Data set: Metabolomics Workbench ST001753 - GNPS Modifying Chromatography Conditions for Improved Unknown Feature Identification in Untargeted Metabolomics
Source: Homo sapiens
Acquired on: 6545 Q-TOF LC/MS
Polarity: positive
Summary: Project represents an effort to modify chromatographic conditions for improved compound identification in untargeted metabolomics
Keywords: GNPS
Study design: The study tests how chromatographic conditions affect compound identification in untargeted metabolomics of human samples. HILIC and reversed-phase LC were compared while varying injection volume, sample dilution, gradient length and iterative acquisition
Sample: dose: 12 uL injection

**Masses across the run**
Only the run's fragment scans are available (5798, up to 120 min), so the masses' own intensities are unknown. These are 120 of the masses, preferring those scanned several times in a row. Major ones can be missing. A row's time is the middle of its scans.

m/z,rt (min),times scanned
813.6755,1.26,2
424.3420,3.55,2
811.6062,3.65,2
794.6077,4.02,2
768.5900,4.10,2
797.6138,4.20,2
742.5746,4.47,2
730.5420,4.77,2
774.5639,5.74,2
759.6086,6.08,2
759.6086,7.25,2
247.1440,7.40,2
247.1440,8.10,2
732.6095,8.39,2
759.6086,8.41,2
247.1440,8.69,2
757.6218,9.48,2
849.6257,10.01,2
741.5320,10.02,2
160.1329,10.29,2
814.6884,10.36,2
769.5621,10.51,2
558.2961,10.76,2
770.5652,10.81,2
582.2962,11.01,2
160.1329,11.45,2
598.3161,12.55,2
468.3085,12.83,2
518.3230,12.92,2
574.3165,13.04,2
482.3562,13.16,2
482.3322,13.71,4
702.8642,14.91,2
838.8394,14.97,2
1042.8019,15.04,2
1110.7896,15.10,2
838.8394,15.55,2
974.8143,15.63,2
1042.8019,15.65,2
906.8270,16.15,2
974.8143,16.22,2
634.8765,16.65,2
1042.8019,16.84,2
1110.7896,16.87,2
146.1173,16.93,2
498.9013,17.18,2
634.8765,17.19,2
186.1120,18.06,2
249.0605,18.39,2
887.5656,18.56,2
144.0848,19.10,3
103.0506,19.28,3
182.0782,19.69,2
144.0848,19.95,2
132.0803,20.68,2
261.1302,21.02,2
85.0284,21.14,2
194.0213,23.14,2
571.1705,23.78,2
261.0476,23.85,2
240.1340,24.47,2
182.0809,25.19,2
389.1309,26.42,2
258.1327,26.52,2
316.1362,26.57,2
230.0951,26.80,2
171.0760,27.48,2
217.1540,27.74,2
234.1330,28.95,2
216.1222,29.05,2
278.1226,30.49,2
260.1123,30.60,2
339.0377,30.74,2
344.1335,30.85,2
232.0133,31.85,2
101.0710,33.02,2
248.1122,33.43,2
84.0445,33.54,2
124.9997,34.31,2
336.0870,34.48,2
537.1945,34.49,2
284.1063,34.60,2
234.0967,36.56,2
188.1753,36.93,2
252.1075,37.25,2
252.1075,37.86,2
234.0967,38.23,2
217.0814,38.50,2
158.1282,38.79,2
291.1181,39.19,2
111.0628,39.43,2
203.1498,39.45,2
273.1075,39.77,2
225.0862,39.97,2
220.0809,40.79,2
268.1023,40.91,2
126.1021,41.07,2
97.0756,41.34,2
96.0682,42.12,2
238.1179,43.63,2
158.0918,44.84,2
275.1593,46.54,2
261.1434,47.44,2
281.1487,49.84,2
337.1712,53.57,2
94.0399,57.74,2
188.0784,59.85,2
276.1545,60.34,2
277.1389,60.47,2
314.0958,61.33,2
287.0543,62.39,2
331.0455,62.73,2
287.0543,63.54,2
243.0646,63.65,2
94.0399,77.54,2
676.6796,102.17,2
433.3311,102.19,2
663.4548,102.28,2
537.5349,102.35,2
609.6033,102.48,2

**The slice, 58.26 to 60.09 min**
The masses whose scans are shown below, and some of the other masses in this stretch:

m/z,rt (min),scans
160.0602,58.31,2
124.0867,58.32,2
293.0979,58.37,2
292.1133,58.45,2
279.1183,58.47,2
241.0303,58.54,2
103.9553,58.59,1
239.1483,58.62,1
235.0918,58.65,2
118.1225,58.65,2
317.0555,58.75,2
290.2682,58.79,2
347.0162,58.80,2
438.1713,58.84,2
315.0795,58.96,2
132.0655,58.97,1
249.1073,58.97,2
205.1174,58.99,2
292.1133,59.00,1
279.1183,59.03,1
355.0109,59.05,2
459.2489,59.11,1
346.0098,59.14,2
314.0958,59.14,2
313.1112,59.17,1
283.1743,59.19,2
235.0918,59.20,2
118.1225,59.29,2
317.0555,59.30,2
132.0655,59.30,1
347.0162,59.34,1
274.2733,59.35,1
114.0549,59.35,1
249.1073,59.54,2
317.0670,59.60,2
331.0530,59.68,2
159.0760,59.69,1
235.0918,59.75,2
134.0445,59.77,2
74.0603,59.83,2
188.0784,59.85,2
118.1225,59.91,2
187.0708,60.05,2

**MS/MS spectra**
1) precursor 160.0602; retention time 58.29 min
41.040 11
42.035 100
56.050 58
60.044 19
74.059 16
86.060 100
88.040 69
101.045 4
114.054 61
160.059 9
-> Composition C6H10NO4+; not identified further. Confidence 0.99. Class: Carboxylic acids and derivatives.
Annotated peaks: m/z 42.035 C2H4N+ (loss of C4H6O4); m/z 56.050 C3H6N+ (loss of C3H4O4); m/z 60.044 C2H6NO+ (loss of C4H4O3); m/z 74.059 C3H8NO+ (loss of C3H2O3); m/z 86.060 C4H8NO+ (loss of C2H2O3); m/z 88.040 C3H6NO2+ (loss of C3H4O2); m/z 114.054 C5H8NO2+ (loss of CH2O2); m/z 160.059 precursor

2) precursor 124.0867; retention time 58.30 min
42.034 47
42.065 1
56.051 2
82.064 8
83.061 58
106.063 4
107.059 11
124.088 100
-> Composition C6H10N3+; not identified further. Confidence 1.00.
Annotated peaks: m/z 42.034 C2H4N+ (loss of C4H6N2); m/z 82.064 C5H8N+ (loss of CH2N2); m/z 83.061 C4H7N2+ (loss of C2H3N); m/z 124.088 precursor

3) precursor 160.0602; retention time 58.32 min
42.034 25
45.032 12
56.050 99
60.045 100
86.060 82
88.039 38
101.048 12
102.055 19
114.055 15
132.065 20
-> Composition C6H10NO4+; not identified further. Confidence 0.99. Class: Carboxylic acids and derivatives.
Annotated peaks: m/z 42.034 C2H4N+ (loss of C4H6O4); m/z 56.050 C3H6N+ (loss of C3H4O4); m/z 60.045 C2H6NO+ (loss of C4H4O3); m/z 86.060 C4H8NO+ (loss of C2H2O3); m/z 88.039 C3H6NO2+ (loss of C3H4O2); m/z 102.055 C4H8NO2+ (loss of C2H2O2); m/z 114.055 C5H8NO2+ (loss of CH2O2); m/z 132.065 C5H10NO3+ (loss of CO)

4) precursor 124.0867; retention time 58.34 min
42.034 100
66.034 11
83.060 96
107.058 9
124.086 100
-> Composition C6H10N3+; not identified further. Confidence 1.00.
Annotated peaks: m/z 42.034 C2H4N+ (loss of C4H6N2); m/z 66.034 C4H4N+ (loss of C2H6N2); m/z 83.060 C4H7N2+ (loss of C2H3N); m/z 124.086 precursor

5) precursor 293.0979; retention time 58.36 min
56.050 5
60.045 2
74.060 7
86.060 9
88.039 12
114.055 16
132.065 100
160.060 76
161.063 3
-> [M+H]+ of EDTA (C10H16N2O8); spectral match. O=C(O)CN(CCN(CC(=O)O)CC(=O)O)CC(=O)O.
Annotated peaks: m/z 56.050 C3H6N+; m/z 60.045 C2H6NO+; m/z 74.060 C3H8NO+; m/z 86.060 C4H8NO+; m/z 88.039 C3H6NO2+; m/z 114.055 C5H8NO2+ (loss of C5H9NO6); m/z 132.065 C5H10NO3+ (loss of C5H7NO5); m/z 160.060 C6H10NO4+ (piece *CCN(CC(=O)O)CC(=O)O)

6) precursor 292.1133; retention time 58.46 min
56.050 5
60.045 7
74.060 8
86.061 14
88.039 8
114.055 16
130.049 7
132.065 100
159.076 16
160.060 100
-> [M+H]+ of C10H17N3O7; best candidate, uncertain: NC(=O)CN(CCN(CC(=O)O)CC(=O)O)CC(=O)O. Confidence 0.69. Class: Carboxylic acids and derivatives.
Annotated peaks: m/z 56.050 C3H6N+; m/z 60.045 C2H6NO+; m/z 74.060 C3H8NO+; m/z 86.061 C4H8NO+; m/z 88.039 C3H6NO2+; m/z 114.055 C5H8NO2+ (loss of C5H10N2O5); m/z 130.049 C5H8NO3+ (loss of C5H10N2O4); m/z 132.065 C5H10NO3+ (loss of C5H8N2O4); m/z 159.076 C6H11N2O3+ (loss of C4H7NO4); m/z 160.060 C6H10NO4+ (loss of C4H8N2O3)
Ranked candidates for C10H17N3O7 [M+H]+: NC(=O)CN(CCN(CC(=O)O)CC(=O)O)CC(=O)O 69%; not listed 31%

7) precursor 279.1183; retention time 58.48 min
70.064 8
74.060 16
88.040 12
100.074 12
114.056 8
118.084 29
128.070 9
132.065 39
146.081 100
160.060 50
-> [M+H]+ of C10H18N2O7, probably Hydroxyethylethylenediaminetriacetic acid, O=C(O)CN(CCO)CCN(CC(=O)O)CC(=O)O. Confidence 0.80. Class: Carboxylic acids and derivatives.
Annotated peaks: m/z 70.064 C4H8N+; m/z 74.060 C3H8NO+; m/z 88.040 C3H6NO2+ (loss of C7H13NO5); m/z 114.056 C5H8NO2+ (loss of C5H11NO5); m/z 128.070 C6H10NO2+ (loss of C4H9NO5); m/z 132.065 C5H10NO3+ (piece *CN(CCO)CC(=O)O); m/z 146.081 C6H12NO3+ (piece *CCN(CCO)CC(=O)O); m/z 160.060 C6H10NO4+ (piece *CCN(CC(=O)O)CC(=O)O)
Ranked candidates for C10H18N2O7 [M+H]+: Hydroxyethylethylenediaminetriacetic acid, O=C(O)CN(CCO)CCN(CC(=O)O)CC(=O)O 80%; not listed 20%

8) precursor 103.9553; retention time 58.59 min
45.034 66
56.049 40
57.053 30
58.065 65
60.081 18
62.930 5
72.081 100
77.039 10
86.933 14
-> No formula scored well. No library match.

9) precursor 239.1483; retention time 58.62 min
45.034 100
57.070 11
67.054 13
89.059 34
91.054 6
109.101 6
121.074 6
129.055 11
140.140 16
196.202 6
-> [M+H]+ of C10H22O6; a weak lead is pentaethylene glycol, OCCOCCOCCOCCOCCO or something close to it. Confidence 0.59. Class: Organooxygen compounds.
Annotated peaks: m/z 45.034 C2H5O+ (loss of C8H18O5); m/z 57.070 C4H9+ (loss of C6H14O6); m/z 67.054 C5H7+; m/z 89.059 C4H9O2+ (loss of C6H14O4); m/z 91.054 C7H7+; m/z 109.101 C8H13+; m/z 129.055 C6H9O3+
Ranked candidates for C10H22O6 [M+H]+: pentaethylene glycol, OCCOCCOCCOCCOCCO 21%; not listed 79%

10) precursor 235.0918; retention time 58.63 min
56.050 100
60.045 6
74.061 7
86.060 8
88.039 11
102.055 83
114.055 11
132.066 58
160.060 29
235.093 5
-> [M+H]+ of C8H14N2O6; best candidate, uncertain: Ethylenediaminetriacetic acid, O=C(O)CNCCN(CC(=O)O)CC(=O)O. Confidence 0.70.
Annotated peaks: m/z 56.050 C3H6N+ (loss of C5H9NO6); m/z 60.045 C2H6NO+ (loss of C6H9NO5); m/z 74.061 C3H8NO+ (loss of C5H7NO5); m/z 86.060 C4H8NO+ (loss of C4H7NO5); m/z 88.039 C3H6NO2+ (loss of C5H9NO4); m/z 102.055 C4H8NO2+ (loss of C4H7NO4); m/z 114.055 C5H8NO2+ (loss of C3H7NO4); m/z 132.066 C5H10NO3+ (loss of C3H5NO3); m/z 160.060 C6H10NO4+ (loss of C2H5NO2); m/z 235.093 precursor
Ranked candidates for C8H14N2O6 [M+H]+: Ethylenediaminetriacetic acid, O=C(O)CNCCN(CC(=O)O)CC(=O)O 70%; not listed 30%

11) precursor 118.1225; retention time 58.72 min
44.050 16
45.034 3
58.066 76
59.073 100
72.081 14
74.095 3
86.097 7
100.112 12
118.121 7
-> [M+H]+ of C6H15NO, probably N,N-Diethylethanolamine, CCN(CC)CCO. Confidence 0.80. Class: Organonitrogen compounds.
Annotated peaks: m/z 44.050 C2H6N+ (loss of C4H10O); m/z 58.066 C3H8N+ (loss of C3H8O); m/z 72.081 C4H10N+ (loss of C2H6O); m/z 86.097 C5H12N+ (loss of CH4O); m/z 100.112 C6H14N+ (loss of H2O)
Ranked candidates for C6H15NO [M+H]+: N,N-Diethylethanolamine, CCN(CC)CCO 80%; not listed 20%

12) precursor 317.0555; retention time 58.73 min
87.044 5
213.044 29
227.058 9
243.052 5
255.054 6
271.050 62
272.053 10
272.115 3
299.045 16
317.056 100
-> Mass differences fit H2O to 299.045, CH2O2 to 271.050. Low-mass fragments fit 87.044 C4H7O2+. Formula candidates: C10H13N4O6S+ 0.15. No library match.

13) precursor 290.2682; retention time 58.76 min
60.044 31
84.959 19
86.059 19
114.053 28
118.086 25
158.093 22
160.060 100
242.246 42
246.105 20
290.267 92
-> Tentative composition C16H36NO3+. This scan alone may not settle the call.

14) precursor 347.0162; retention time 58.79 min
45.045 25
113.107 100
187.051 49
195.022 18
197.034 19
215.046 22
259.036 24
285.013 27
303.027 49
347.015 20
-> Mass differences fit CO2 to 303.027. Low-mass fragments fit 113.107 C6H13N2+. No formula scored well. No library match.

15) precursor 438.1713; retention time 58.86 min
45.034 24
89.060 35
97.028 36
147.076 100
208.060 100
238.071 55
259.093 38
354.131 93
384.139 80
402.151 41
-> Tentative composition C16H28N3O11+. Confidence 0.57.
Annotated peaks: m/z 45.034 C2H5O+; m/z 89.060 C4H9O2+; m/z 97.028 C5H5O2+; m/z 147.076 C5H11N2O3+; m/z 208.060 C10H10NO4+; m/z 238.071 C11H12NO5+; m/z 259.093 C10H15N2O6+ (loss of C6H13NO5); m/z 354.131 C15H20N3O7+; m/z 384.139 C16H22N3O8+ (loss of 3 H2O); m/z 402.151 C16H24N3O9+ (loss of 2 H2O)

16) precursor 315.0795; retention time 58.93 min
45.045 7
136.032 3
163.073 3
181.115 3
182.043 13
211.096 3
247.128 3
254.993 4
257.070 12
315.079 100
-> [M+Na]+ of C10H16N2O8, probably EDTA, O=C(O)CN(CCN(CC(=O)O)CC(=O)O)CC(=O)O.

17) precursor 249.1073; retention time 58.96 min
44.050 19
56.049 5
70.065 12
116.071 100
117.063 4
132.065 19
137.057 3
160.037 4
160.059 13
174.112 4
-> [M+H]+ of C9H16N2O6; a weak lead is 2-[2-[bis(carboxymethyl)amino]ethyl-methylamino]acetic acid, CN(CCN(CC(=O)O)CC(=O)O)CC(=O)O or something close to it. Confidence 0.51. Class: Carboxylic acids and derivatives.
Annotated peaks: m/z 44.050 C2H6N+; m/z 56.049 C3H6N+ (loss of C6H11NO6); m/z 70.065 C4H8N+ (loss of C5H9NO6); m/z 116.071 C5H10NO2+ (loss of C4H7NO4); m/z 132.065 C5H10NO3+ (loss of C4H7NO3); m/z 160.059 C6H10NO4+ (loss of C3H7NO2); m/z 174.112 C8H16NO3+ (loss of CHNO3)
Ranked candidates for C9H16N2O6 [M+H]+: 2-[2-[bis(carboxymethyl)amino]ethyl-methylamino]acetic acid, CN(CCN(CC(=O)O)CC(=O)O)CC(=O)O 30%; CC(NCCN(CC(=O)O)CC(=O)O)C(=O)O (in silico) 6%; not listed 64%

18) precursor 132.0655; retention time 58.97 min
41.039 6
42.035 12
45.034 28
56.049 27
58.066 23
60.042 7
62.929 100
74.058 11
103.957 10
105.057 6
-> Ion C5H10NO3+, likely [M+H]+ of C5H9NO3; structure open. Much of the strong signal is not assigned to this ion.

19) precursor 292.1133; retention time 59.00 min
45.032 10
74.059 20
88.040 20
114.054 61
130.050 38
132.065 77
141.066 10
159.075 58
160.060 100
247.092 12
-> [M+H]+ of C10H17N3O7; best candidate, uncertain: NC(=O)CN(CCN(CC(=O)O)CC(=O)O)CC(=O)O. Confidence 0.65. Class: Carboxylic acids and derivatives.
Annotated peaks: m/z 74.059 C3H8NO+; m/z 88.040 C3H6NO2+; m/z 114.054 C5H8NO2+ (loss of C5H10N2O5); m/z 130.050 C5H8NO3+ (loss of C5H10N2O4); m/z 132.065 C5H10NO3+ (loss of C5H8N2O4); m/z 141.066 C6H9N2O2+ (loss of C4H9NO5); m/z 160.060 C6H10NO4+ (loss of C4H8N2O3); m/z 247.092 C9H15N2O6+ (loss of CH3NO)
Ranked candidates for C10H17N3O7 [M+H]+: NC(=O)CN(CCN(CC(=O)O)CC(=O)O)CC(=O)O 65%; not listed 35%

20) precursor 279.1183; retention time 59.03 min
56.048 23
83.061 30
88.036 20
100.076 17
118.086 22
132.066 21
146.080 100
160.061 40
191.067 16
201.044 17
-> Composition C10H19N2O7+; not identified further. Confidence 1.00. Class: Carboxylic acids and derivatives.
Annotated peaks: m/z 56.048 C3H6N+; m/z 83.061 C4H7N2+ (loss of C6H12O7); m/z 100.076 C5H10NO+ (loss of C5H9NO6); m/z 118.086 C5H12NO2+ (loss of C5H7NO5); m/z 132.066 C5H10NO3+ (loss of C5H9NO4); m/z 160.061 C6H10NO4+ (loss of C4H9NO3); m/z 191.067 C6H11N2O5+ (loss of C4H8O2)

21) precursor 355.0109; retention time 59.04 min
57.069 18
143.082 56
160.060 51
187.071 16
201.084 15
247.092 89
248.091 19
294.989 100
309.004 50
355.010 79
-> Mass differences fit CH2O2 to 309.004, C2H4O2 to 294.989. Low-mass fragments fit 57.069 C4H9+. No formula scored well. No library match.

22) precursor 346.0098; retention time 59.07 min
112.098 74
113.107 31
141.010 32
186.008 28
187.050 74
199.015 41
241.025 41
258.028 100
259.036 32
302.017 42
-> Low-mass fragments fit 113.107 C6H13N2+. No formula scored well. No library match.

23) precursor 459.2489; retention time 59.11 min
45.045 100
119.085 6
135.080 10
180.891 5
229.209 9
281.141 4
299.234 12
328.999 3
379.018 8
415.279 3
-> Low-mass fragments fit 119.085 C9H11+. Formula candidates: C25H35N2O6+ 0.20. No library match.

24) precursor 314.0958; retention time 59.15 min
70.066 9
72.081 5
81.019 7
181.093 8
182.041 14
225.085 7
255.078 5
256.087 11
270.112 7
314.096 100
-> Ion C10H17N3NaO7+, likely [M+Na]+ of C10H17N3O7; structure open. This scan alone may not settle the call. Confidence 0.74.
Annotated peaks: m/z 70.066 C4H8N+; m/z 72.081 C4H10N+; m/z 182.041 C3H8N3O6+ (loss of C7H9NaO); m/z 225.085 C8H14N2NaO4+ (loss of C2H3NO3); m/z 314.096 precursor
Ranked candidates for C10H17N3O7 [M+Na]+: NC(=O)CN(CCN(CC(=O)O)CC(=O)O)CC(=O)O 38%; O=C(O)CNC(=O)CNCCN(CC(=O)O)CC(=O)O (in silico) 3%; not listed 59%

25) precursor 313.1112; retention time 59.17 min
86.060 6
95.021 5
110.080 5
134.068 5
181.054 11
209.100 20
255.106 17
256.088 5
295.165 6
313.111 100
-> Tentative composition C10H18N4NaO6+. This scan alone may not settle the call. Confidence 0.69.
Annotated peaks: m/z 86.060 C4H8NO+; m/z 95.021 C2H4N2NaO+; m/z 134.068 C5H9N3Na+ (loss of C5H9NO6); m/z 209.100 C7H14N4NaO2+ (loss of C3H4O4); m/z 255.106 C8H16N4NaO4+ (loss of C2H2O2); m/z 313.111 precursor

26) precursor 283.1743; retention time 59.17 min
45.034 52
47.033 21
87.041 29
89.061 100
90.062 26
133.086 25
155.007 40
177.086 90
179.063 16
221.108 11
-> Tentative composition C12H27O7+. Much of the strong signal is not assigned to this ion.

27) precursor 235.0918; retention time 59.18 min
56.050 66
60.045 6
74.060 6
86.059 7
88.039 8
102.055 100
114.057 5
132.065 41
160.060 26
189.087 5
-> [M+H]+ of C8H14N2O6, probably Ethylenediaminetriacetic acid, O=C(O)CNCCN(CC(=O)O)CC(=O)O. Confidence 0.70. Class: Carboxylic acids and derivatives.
Annotated peaks: m/z 56.050 C3H6N+ (loss of C5H9NO6); m/z 60.045 C2H6NO+ (loss of C6H9NO5); m/z 74.060 C3H8NO+ (loss of C5H7NO5); m/z 86.059 C4H8NO+ (loss of C4H7NO5); m/z 88.039 C3H6NO2+ (loss of C5H9NO4); m/z 102.055 C4H8NO2+ (piece *CCNCC(=O)O); m/z 132.065 C5H10NO3+ (loss of C3H5NO3); m/z 160.060 C6H10NO4+ (piece *CCN(CC(=O)O)CC(=O)O); m/z 189.087 C7H13N2O4+ (loss of CH2O2)
Ranked candidates for C8H14N2O6 [M+H]+: Ethylenediaminetriacetic acid, O=C(O)CNCCN(CC(=O)O)CC(=O)O 70%; not listed 30%

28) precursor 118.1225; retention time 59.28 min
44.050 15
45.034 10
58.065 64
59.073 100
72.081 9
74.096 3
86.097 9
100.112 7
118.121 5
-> [M+H]+ of C6H15NO, probably N,N-Diethylethanolamine, CCN(CC)CCO. Confidence 0.80. Class: Organonitrogen compounds.
Annotated peaks: m/z 44.050 C2H6N+ (loss of C4H10O); m/z 45.034 C2H5O+ (loss of C4H11N); m/z 58.065 C3H8N+ (loss of C3H8O); m/z 72.081 C4H10N+ (loss of C2H6O); m/z 86.097 C5H12N+ (loss of CH4O); m/z 100.112 C6H14N+ (loss of H2O)
Ranked candidates for C6H15NO [M+H]+: N,N-Diethylethanolamine, CCN(CC)CCO 80%; not listed 20%

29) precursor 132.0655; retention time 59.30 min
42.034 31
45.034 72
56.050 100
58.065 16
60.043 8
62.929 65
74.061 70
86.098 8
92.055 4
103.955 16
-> Ion C5H10NO3+, likely [M+H]+ of C5H9NO3; structure open. Confidence 0.89.
Annotated peaks: m/z 42.034 C2H4N+ (loss of C3H6O3); m/z 45.034 C2H5O+ (loss of C3H5NO2); m/z 56.050 C3H6N+ (loss of C2H4O3); m/z 58.065 C3H8N+ (loss of C2H2O3); m/z 74.061 C3H8NO+ (loss of C2H2O2)
Ranked candidates for C5H9NO3 [M+H]+: 3-(2-hydroxyethyl)-1,3-oxazolidin-5-one, O=C1CN(CCO)CO1 6%; 2-(1,3-oxazolidin-3-yl)acetic acid, O=C(O)CN1CCOC1 6%; not listed 88%

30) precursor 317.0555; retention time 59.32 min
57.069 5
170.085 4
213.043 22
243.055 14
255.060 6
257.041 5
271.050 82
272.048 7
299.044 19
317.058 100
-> Mass differences fit H2O to 299.044, CH2O2 to 271.050, C2H2O3 to 243.055. Low-mass fragments fit 57.069 C4H9+. Formula candidates: C10H13N4O6S+ 0.18. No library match.

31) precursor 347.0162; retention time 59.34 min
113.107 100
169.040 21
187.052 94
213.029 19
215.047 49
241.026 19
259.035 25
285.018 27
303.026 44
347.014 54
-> Tentative composition C12H7ClF3N4O3+. This scan alone may not settle the call.

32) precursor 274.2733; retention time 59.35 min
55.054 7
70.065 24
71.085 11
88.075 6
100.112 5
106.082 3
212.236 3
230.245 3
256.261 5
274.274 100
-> Ion C16H36NO2+, likely [M+H]+ of C16H35NO2; structure open. Confidence 0.91. Class: Organonitrogen compounds.
Annotated peaks: m/z 55.054 C4H7+; m/z 70.065 C4H8N+; m/z 71.085 C5H11+; m/z 88.075 C4H10NO+ (loss of C12H26O); m/z 100.112 C6H14N+ (loss of C10H22O2); m/z 212.236 C14H30N+ (loss of C2H6O2); m/z 274.274 precursor

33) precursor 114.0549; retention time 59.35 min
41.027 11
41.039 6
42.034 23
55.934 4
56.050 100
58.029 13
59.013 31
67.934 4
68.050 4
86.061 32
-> Ion C5H8NO2+, likely [M+H]+ of C5H7NO2; structure open. Confidence 0.86.
Annotated peaks: m/z 41.039 C3H5+ (loss of C2H3NO2); m/z 42.034 C2H4N+ (loss of C3H4O2); m/z 56.050 C3H6N+ (loss of C2H2O2); m/z 58.029 C2H4NO+ (loss of C3H4O); m/z 59.013 C2H3O2+ (loss of C3H5N); m/z 86.061 C4H8NO+ (loss of CO)
Ranked candidates for C5H7NO2 [M+H]+: N-Methylsuccinimide, CN1C(=O)CCC1=O 9%; 2-ethylidene-1,3-oxazolidin-4-one, CC=C1NC(=O)CO1 3%; not listed 88%

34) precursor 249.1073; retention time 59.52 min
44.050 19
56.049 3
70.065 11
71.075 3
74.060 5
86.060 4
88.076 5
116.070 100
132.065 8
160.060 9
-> [M+H]+ of C9H16N2O6; a weak lead is 2-[2-[bis(carboxymethyl)amino]ethyl-methylamino]acetic acid, CN(CCN(CC(=O)O)CC(=O)O)CC(=O)O or something close to it. Confidence 0.51.
Annotated peaks: m/z 44.050 C2H6N+; m/z 70.065 C4H8N+ (loss of C5H9NO6); m/z 74.060 C3H8NO+ (loss of C6H9NO5); m/z 88.076 C4H10NO+ (loss of C5H7NO5); m/z 116.070 C5H10NO2+ (loss of C4H7NO4); m/z 132.065 C5H10NO3+ (loss of C4H7NO3); m/z 160.060 C6H10NO4+ (loss of C3H7NO2)
Ranked candidates for C9H16N2O6 [M+H]+: 2-[2-[bis(carboxymethyl)amino]ethyl-methylamino]acetic acid, CN(CCN(CC(=O)O)CC(=O)O)CC(=O)O 30%; CC(NCCN(CC(=O)O)CC(=O)O)C(=O)O (in silico) 6%; not listed 64%

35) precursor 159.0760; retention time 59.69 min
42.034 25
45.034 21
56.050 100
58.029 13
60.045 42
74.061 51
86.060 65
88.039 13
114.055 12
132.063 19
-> Ion C6H11N2O3+, likely [M+H]+ of C6H10N2O3; structure open. Confidence 0.83.
Annotated peaks: m/z 42.034 C2H4N+ (loss of C4H7NO3); m/z 45.034 C2H5O+ (loss of C4H6N2O2); m/z 56.050 C3H6N+ (loss of C3H5NO3); m/z 58.029 C2H4NO+ (loss of C4H7NO2); m/z 60.045 C2H6NO+ (loss of C4H5NO2); m/z 86.060 C4H8NO+ (loss of C2H3NO2); m/z 88.039 C3H6NO2+ (loss of C3H5NO); m/z 114.055 C5H8NO2+ (loss of CH3NO)

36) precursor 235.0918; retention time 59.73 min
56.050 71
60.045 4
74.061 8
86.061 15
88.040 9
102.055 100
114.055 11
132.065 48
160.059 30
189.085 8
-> [M+H]+ of C8H14N2O6, probably Ethylenediaminetriacetic acid, O=C(O)CNCCN(CC(=O)O)CC(=O)O. Confidence 0.70. Class: Carboxylic acids and derivatives.
Annotated peaks: m/z 56.050 C3H6N+ (loss of C5H9NO6); m/z 74.061 C3H8NO+ (loss of C5H7NO5); m/z 86.061 C4H8NO+ (loss of C4H7NO5); m/z 88.040 C3H6NO2+ (loss of C5H9NO4); m/z 102.055 C4H8NO2+ (piece *CCNCC(=O)O); m/z 114.055 C5H8NO2+ (loss of C3H7NO4); m/z 132.065 C5H10NO3+ (loss of C3H5NO3)
Ranked candidates for C8H14N2O6 [M+H]+: Ethylenediaminetriacetic acid, O=C(O)CNCCN(CC(=O)O)CC(=O)O 70%; not listed 30%

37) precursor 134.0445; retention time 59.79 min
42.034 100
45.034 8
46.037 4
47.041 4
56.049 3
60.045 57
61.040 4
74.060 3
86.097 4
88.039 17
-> [M+H]+ of C4H7NO4, probably Iminodiacetic acid, O=C(O)CNCC(=O)O. Confidence 0.75. Class: Carboxylic acids and derivatives.
Annotated peaks: m/z 42.034 C2H4N+ (loss of C2H4O4); m/z 45.034 C2H5O+ (loss of C2H3NO3); m/z 60.045 C2H6NO+ (loss of C2H2O3); m/z 88.039 C3H6NO2+ (loss of CH2O2)
Ranked candidates for C4H7NO4 [M+H]+: Iminodiacetic acid, O=C(O)CNCC(=O)O 75%; not listed 25%

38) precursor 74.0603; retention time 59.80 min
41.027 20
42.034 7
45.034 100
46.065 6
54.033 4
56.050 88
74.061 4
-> Ion C3H8NO+, likely [M+H]+ of C3H7NO; structure open. Confidence 0.99.
Annotated peaks: m/z 42.034 C2H4N+ (loss of CH4O); m/z 45.034 C2H5O+ (loss of CH3N); m/z 46.065 C2H8N+ (loss of CO); m/z 56.050 C3H6N+ (loss of H2O)

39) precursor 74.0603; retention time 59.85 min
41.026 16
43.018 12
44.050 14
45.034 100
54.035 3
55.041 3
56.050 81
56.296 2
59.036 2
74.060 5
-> Ion C3H8NO+, likely [M+H]+ of C3H7NO; structure open. Confidence 0.99.
Annotated peaks: m/z 43.018 C2H3O+ (loss of CH5N); m/z 44.050 C2H6N+ (loss of CH2O); m/z 45.034 C2H5O+ (loss of CH3N); m/z 56.050 C3H6N+ (loss of H2O); m/z 74.060 precursor

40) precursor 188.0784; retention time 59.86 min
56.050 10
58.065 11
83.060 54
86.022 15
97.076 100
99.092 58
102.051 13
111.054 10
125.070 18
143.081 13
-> Low-mass fragments fit 143.081 C6H11N2O2+, 97.076 C5H9N2+, 83.060 C4H7N2+, 58.065 C3H8N+, 56.050 C3H6N+. No formula scored well. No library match.

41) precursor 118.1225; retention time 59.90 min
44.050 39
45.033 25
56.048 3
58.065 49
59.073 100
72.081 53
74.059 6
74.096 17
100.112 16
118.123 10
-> [M+H]+ of C6H15NO, probably N,N-Diethylethanolamine, CCN(CC)CCO. Confidence 0.80. Class: Organonitrogen compounds.
Annotated peaks: m/z 44.050 C2H6N+ (loss of C4H10O); m/z 45.033 C2H5O+ (loss of C4H11N); m/z 58.065 C3H8N+ (loss of C3H8O); m/z 72.081 C4H10N+ (loss of C2H6O); m/z 74.059 C3H8NO+ (loss of C3H8); m/z 74.096 C4H12N+ (loss of C2H4O); m/z 100.112 C6H14N+ (loss of H2O); m/z 118.123 precursor
Ranked candidates for C6H15NO [M+H]+: N,N-Diethylethanolamine, CCN(CC)CCO 80%; not listed 20%

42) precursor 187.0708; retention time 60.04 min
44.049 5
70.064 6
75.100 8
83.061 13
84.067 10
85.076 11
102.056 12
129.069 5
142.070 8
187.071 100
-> Ion C7H11N2O4+, likely [M+H]+ of C7H10N2O4; structure open.

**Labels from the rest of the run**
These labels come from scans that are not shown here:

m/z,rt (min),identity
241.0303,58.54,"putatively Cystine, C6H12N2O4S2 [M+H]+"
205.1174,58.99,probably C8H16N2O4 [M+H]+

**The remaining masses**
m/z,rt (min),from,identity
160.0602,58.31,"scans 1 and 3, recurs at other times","C6H10NO4+ (perhaps background, or a peak's tail)"
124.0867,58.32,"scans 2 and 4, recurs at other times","C6H10N3+ (perhaps background, or a peak's tail)"
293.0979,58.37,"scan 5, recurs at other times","putatively EDTA, C10H16N2O8 [M+H]+, usually a lab contaminant (perhaps background, or a peak's tail)"
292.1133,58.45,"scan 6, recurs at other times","tentatively NC(=O)CN(CCN(CC(=O)O)CC(=O)O)CC(=O)O, C10H17N3O7 [M+H]+, usually a lab contaminant (perhaps background, or a peak's tail)"
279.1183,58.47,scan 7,"likely Hydroxyethylethylenediaminetriacetic acid, C10H18N2O7 [M+H]+, usually a lab contaminant"
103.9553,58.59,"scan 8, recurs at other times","not assigned (perhaps background, or a peak's tail)"
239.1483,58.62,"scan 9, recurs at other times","tentatively pentaethylene glycol or an isomer, C10H22O6 [M+H]+, usually a lab contaminant (perhaps background, or a peak's tail)"
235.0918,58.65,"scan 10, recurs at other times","tentatively Ethylenediaminetriacetic acid, C8H14N2O6 [M+H]+ (perhaps background, or a peak's tail)"
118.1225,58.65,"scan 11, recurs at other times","likely N,N-Diethylethanolamine, C6H15NO [M+H]+, usually a lab contaminant (perhaps background, or a peak's tail)"
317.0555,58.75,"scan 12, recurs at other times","not assigned (perhaps background, or a peak's tail)"
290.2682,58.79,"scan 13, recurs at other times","tentatively C16H36NO3+ (perhaps background, or a peak's tail)"
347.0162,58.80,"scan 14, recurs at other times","not assigned (perhaps background, or a peak's tail)"
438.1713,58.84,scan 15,tentatively C16H28N3O11+
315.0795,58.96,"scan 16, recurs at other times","likely EDTA, C10H16N2O8 [M+Na]+, usually a lab contaminant (perhaps background, or a peak's tail)"
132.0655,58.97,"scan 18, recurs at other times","probably C5H9NO3 [M+H]+ (the spectrum may be mixed) (perhaps background, or a peak's tail)"
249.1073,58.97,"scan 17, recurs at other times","tentatively 2-[2-[bis(carboxymethyl)amino]ethyl-methylamino]acetic acid or an isomer, C9H16N2O6 [M+H]+, usually a lab contaminant (perhaps background, or a peak's tail)"
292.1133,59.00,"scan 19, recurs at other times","tentatively NC(=O)CN(CCN(CC(=O)O)CC(=O)O)CC(=O)O, C10H17N3O7 [M+H]+, usually a lab contaminant (perhaps background, or a peak's tail)"
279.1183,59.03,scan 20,C10H19N2O7+
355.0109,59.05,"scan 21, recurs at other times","not assigned (perhaps background, or a peak's tail)"
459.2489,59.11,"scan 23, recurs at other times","not assigned (perhaps background, or a peak's tail)"
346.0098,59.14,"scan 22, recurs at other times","not assigned (perhaps background, or a peak's tail)"
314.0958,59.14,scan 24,probably C10H17N3O7 [M+Na]+
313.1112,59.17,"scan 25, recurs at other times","tentatively C10H18N4NaO6+ (perhaps background, or a peak's tail)"
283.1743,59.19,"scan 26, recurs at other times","tentatively C12H27O7+ (the spectrum may be mixed) (perhaps background, or a peak's tail)"
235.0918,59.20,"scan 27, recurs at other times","likely Ethylenediaminetriacetic acid, C8H14N2O6 [M+H]+ (perhaps background, or a peak's tail)"
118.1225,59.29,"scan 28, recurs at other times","likely N,N-Diethylethanolamine, C6H15NO [M+H]+, usually a lab contaminant (perhaps background, or a peak's tail)"
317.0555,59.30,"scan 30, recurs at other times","not assigned (perhaps background, or a peak's tail)"
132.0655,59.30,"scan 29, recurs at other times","probably C5H9NO3 [M+H]+ (perhaps background, or a peak's tail)"
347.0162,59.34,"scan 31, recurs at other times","tentatively C12H7ClF3N4O3+ (perhaps background, or a peak's tail)"
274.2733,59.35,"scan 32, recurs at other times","probably C16H35NO2 [M+H]+ (perhaps background, or a peak's tail)"
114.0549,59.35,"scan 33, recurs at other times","probably C5H7NO2 [M+H]+ (perhaps background, or a peak's tail)"
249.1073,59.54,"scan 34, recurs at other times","tentatively 2-[2-[bis(carboxymethyl)amino]ethyl-methylamino]acetic acid or an isomer, C9H16N2O6 [M+H]+, usually a lab contaminant (perhaps background, or a peak's tail)"
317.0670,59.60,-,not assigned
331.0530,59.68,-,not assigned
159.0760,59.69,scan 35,probably C6H10N2O3 [M+H]+
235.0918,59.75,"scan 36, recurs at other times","likely Ethylenediaminetriacetic acid, C8H14N2O6 [M+H]+ (perhaps background, or a peak's tail)"
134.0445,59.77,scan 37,"likely Iminodiacetic acid, C4H7NO4 [M+H]+"
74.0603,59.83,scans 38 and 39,probably C3H7NO [M+H]+
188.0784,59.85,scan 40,not assigned
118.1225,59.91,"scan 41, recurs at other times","likely N,N-Diethylethanolamine, C6H15NO [M+H]+, usually a lab contaminant (perhaps background, or a peak's tail)"
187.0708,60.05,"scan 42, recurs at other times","probably C7H10N2O4 [M+H]+ (perhaps background, or a peak's tail)"